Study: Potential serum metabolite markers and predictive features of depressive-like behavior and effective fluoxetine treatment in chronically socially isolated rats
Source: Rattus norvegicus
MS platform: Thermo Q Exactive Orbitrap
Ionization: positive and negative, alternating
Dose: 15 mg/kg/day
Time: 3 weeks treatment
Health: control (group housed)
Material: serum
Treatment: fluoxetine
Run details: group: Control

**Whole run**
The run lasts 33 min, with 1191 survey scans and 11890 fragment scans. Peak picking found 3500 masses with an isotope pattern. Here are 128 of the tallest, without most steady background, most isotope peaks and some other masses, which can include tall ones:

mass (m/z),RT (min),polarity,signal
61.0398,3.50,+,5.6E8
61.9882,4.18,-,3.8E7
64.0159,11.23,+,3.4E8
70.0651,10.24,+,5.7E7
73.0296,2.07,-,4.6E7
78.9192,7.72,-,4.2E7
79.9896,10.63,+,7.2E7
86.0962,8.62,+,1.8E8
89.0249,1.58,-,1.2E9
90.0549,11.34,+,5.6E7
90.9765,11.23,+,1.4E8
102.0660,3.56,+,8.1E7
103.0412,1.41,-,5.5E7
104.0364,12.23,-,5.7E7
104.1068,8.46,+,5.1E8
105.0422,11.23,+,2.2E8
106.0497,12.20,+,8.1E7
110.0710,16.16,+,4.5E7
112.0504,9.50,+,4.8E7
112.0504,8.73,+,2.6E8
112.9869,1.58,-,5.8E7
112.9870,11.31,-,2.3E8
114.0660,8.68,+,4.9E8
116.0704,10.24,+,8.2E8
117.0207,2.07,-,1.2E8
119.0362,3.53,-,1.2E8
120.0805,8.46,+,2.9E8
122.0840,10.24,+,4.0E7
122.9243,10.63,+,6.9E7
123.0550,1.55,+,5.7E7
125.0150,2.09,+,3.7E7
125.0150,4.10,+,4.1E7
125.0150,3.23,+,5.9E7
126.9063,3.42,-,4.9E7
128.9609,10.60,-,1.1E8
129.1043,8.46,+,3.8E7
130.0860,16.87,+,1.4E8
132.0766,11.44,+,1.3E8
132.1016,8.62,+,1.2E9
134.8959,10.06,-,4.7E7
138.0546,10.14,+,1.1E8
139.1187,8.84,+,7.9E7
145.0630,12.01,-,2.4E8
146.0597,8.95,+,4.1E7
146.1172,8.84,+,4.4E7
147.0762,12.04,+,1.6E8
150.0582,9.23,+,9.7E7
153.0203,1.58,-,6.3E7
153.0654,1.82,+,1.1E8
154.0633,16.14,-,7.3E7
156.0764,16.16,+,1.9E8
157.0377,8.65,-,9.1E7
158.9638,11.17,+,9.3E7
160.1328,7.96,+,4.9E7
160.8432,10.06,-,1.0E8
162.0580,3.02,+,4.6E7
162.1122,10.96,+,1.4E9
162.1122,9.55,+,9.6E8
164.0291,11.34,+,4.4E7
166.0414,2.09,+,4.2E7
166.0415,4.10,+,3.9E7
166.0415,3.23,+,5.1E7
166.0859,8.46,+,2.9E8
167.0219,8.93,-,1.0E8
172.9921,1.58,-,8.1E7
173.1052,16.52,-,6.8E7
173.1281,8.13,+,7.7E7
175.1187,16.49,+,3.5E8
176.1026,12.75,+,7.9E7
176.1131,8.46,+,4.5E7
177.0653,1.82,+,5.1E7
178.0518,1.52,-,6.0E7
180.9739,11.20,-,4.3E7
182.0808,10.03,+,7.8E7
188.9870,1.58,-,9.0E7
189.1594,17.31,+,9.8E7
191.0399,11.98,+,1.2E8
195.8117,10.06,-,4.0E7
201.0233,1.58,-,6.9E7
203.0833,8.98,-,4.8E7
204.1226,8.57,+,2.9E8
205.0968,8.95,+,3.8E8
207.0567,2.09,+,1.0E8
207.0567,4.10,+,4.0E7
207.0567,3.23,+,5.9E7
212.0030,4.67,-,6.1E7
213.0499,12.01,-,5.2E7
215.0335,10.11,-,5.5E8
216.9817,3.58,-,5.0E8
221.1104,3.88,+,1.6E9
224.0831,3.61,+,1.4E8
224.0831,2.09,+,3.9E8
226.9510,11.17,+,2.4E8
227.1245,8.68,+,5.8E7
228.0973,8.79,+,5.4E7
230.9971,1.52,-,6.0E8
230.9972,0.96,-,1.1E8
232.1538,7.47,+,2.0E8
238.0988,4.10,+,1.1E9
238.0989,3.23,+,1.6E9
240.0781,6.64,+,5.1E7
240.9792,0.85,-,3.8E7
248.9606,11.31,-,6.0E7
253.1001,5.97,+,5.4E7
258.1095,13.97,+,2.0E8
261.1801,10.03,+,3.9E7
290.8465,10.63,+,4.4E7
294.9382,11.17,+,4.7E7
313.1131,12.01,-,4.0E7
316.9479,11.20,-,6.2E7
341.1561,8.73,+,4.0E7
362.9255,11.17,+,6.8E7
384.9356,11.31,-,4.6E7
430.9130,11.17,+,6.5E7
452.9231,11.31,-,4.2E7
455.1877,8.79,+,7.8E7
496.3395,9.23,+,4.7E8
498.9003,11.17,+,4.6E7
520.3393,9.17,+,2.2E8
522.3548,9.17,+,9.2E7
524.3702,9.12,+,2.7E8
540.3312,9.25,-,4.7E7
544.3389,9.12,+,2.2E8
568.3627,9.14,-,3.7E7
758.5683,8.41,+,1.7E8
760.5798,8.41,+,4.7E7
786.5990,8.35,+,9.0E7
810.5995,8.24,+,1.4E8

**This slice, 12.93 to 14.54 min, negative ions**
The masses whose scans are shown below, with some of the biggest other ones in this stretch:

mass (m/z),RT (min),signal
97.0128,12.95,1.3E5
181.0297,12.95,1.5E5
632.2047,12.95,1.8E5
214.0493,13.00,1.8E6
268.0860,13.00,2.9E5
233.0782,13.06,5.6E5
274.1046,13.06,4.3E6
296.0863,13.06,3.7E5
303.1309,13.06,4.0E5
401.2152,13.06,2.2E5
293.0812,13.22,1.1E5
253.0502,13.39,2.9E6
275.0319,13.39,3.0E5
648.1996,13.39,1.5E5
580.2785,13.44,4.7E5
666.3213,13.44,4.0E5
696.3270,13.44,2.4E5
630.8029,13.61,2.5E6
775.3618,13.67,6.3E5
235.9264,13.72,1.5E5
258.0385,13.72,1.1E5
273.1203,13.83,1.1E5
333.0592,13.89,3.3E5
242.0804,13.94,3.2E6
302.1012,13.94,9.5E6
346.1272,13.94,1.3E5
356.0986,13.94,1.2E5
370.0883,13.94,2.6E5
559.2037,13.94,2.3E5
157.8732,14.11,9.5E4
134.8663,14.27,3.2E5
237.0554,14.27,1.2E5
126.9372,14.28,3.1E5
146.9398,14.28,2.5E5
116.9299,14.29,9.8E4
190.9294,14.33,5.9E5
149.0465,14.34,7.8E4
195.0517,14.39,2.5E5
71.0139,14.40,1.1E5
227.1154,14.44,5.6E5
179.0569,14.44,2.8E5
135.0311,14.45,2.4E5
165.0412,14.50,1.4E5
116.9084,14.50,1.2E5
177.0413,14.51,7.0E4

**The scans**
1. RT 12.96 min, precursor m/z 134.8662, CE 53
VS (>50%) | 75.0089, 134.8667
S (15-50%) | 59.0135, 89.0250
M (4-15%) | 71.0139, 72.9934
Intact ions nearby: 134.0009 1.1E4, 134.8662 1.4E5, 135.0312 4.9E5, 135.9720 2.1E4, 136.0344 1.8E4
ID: Unassigned. The spectrum may be mixed.

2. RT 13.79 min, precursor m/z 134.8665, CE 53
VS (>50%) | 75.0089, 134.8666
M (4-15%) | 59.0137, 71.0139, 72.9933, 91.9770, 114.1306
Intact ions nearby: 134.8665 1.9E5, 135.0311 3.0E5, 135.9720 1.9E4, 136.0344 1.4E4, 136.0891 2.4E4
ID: No annotation. The spectrum may be mixed.

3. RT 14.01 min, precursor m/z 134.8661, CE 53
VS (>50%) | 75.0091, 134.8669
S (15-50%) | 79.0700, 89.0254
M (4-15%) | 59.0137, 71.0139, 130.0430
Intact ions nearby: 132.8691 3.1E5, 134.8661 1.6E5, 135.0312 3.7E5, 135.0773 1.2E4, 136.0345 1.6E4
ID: Unassigned. The spectrum may be mixed.

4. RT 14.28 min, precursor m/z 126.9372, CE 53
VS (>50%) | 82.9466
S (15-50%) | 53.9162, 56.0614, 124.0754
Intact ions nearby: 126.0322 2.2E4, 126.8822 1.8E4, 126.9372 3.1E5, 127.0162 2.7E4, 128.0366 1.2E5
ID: Reads as inorganic or metal-containing ion. A better scan would help confirm this.

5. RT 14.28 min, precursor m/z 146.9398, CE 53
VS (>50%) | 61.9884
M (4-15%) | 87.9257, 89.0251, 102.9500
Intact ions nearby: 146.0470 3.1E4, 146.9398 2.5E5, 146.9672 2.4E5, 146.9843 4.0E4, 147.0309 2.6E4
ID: Reads as inorganic or metal-containing ion. A better scan would help confirm this. The spectrum may be mixed.

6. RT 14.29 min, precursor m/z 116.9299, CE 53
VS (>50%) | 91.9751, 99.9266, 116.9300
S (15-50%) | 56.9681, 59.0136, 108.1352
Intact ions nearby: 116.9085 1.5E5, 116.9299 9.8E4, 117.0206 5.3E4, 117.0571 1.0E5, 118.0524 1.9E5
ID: Reads as inorganic or metal-containing ion. The spectrum may be mixed.

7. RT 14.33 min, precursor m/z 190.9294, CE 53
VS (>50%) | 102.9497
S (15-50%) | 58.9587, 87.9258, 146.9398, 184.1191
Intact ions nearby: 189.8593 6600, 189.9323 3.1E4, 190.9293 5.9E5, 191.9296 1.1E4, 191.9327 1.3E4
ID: Reads as inorganic or metal-containing ion.

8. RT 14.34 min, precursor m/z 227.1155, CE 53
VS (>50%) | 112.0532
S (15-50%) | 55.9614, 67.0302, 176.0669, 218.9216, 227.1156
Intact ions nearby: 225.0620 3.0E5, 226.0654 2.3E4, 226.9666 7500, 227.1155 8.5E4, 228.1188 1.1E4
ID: Candidate ion formulas, none certain: C7H20N2O4P- 0.11.

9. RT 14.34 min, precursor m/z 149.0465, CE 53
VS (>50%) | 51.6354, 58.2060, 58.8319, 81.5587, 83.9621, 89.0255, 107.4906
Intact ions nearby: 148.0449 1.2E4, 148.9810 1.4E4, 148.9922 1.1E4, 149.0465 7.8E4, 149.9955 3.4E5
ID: Ion formula probably C6H5N4O-. This ion alone may not settle the call. Some main peaks are unassigned, so the spectrum may be mixed.

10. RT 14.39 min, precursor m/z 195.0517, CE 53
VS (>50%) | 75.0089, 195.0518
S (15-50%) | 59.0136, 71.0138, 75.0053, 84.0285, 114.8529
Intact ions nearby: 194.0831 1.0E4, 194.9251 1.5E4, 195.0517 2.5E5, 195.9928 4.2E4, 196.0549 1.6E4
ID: Composition C6H11O7-; not identified further.
Fragment ions: 195.0518 C6H11O7- precursor; 75.0089 C2H3O3-; 71.0138 C3H3O2-; 59.0136 C2H3O2-

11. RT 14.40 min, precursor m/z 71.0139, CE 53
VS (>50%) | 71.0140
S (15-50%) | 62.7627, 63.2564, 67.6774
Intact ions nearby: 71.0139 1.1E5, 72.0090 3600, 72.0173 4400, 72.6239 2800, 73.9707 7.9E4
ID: Ion formula probably C3H3O2-. Possibly formed in the source. Some main peaks are unassigned, so the spectrum may be mixed.

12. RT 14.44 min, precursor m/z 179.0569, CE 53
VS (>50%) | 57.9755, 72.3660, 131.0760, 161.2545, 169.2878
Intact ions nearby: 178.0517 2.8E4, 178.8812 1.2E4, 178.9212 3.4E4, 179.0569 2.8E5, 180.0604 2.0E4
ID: Ion formula probably C7H7N4O2-. A better scan would help confirm this. Some main peaks are unassigned, so the spectrum may be mixed.

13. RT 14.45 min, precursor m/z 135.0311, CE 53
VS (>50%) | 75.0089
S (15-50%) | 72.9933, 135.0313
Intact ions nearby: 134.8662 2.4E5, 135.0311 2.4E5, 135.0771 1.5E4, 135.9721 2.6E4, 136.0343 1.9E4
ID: Ion formula probably C5H3N4O-. This ion alone may not settle the call. The spectrum may be mixed.

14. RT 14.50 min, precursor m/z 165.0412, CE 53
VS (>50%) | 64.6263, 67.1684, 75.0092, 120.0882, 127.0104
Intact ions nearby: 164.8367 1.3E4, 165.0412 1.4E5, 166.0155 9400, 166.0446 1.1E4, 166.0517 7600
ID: Ion formula probably C6H5N4O2-. Some main peaks are unassigned, so the spectrum may be mixed.

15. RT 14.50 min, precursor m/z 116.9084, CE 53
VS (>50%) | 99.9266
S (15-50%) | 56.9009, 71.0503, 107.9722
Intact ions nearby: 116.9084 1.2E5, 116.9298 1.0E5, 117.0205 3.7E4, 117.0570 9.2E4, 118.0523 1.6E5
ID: Reads as inorganic or metal-containing ion. The spectrum may be mixed.

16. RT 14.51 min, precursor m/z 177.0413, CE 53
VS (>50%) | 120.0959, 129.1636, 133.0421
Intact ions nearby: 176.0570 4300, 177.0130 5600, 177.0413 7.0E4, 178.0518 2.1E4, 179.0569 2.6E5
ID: Ion formula probably C7H5N4O2-.

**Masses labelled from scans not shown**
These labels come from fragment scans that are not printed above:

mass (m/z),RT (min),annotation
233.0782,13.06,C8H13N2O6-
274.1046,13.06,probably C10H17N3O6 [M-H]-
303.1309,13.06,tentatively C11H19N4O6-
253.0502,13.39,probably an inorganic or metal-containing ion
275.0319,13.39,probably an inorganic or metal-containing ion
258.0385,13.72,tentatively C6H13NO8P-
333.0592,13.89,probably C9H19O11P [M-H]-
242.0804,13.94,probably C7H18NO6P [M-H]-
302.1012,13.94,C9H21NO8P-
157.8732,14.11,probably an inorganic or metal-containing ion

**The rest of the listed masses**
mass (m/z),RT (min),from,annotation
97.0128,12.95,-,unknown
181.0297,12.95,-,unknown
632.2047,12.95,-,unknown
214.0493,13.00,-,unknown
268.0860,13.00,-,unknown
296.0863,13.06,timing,probably [M+Na-2H]- of the molecule that gives 274.1046 (C10H17N3O6)
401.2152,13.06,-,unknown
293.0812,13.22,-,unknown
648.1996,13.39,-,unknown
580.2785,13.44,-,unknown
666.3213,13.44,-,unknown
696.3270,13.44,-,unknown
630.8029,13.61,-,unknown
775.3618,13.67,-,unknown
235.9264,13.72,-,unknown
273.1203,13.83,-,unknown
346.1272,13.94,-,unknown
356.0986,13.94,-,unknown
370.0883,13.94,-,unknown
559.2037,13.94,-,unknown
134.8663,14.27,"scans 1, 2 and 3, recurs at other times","unknown (perhaps background, or a peak's tail)"
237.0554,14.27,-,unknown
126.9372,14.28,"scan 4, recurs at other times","probably an inorganic or metal-containing ion (perhaps background, or a peak's tail)"
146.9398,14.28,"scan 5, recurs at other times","probably an inorganic or metal-containing ion (perhaps background, or a peak's tail)"
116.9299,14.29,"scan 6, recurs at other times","probably an inorganic or metal-containing ion (perhaps background, or a peak's tail)"
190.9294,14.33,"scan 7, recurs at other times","probably an inorganic or metal-containing ion (perhaps background, or a peak's tail)"
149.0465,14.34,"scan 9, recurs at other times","tentatively C6H5N4O- (the spectrum may be mixed) (perhaps background, or a peak's tail)"
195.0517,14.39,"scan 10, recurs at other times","C6H11O7- (perhaps background, or a peak's tail)"
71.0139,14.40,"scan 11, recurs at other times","tentatively C3H3O2- (the spectrum may be mixed) (perhaps background, or a peak's tail)"
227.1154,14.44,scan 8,unknown
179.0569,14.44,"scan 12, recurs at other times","tentatively C7H7N4O2- (the spectrum may be mixed) (perhaps background, or a peak's tail)"
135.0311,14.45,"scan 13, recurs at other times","tentatively C5H3N4O- (the spectrum may be mixed) (perhaps background, or a peak's tail)"
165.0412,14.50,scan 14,tentatively C6H5N4O2- (the spectrum may be mixed)
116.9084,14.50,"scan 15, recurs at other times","probably an inorganic or metal-containing ion (perhaps background, or a peak's tail)"
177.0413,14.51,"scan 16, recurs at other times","tentatively C7H5N4O2- (perhaps background, or a peak's tail)"

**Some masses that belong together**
- At 13.06 min, 2 masses probably come from one molecule, C10H17N3O6: 274.1046 [M-H]- and 296.0863 [M+Na-2H]-.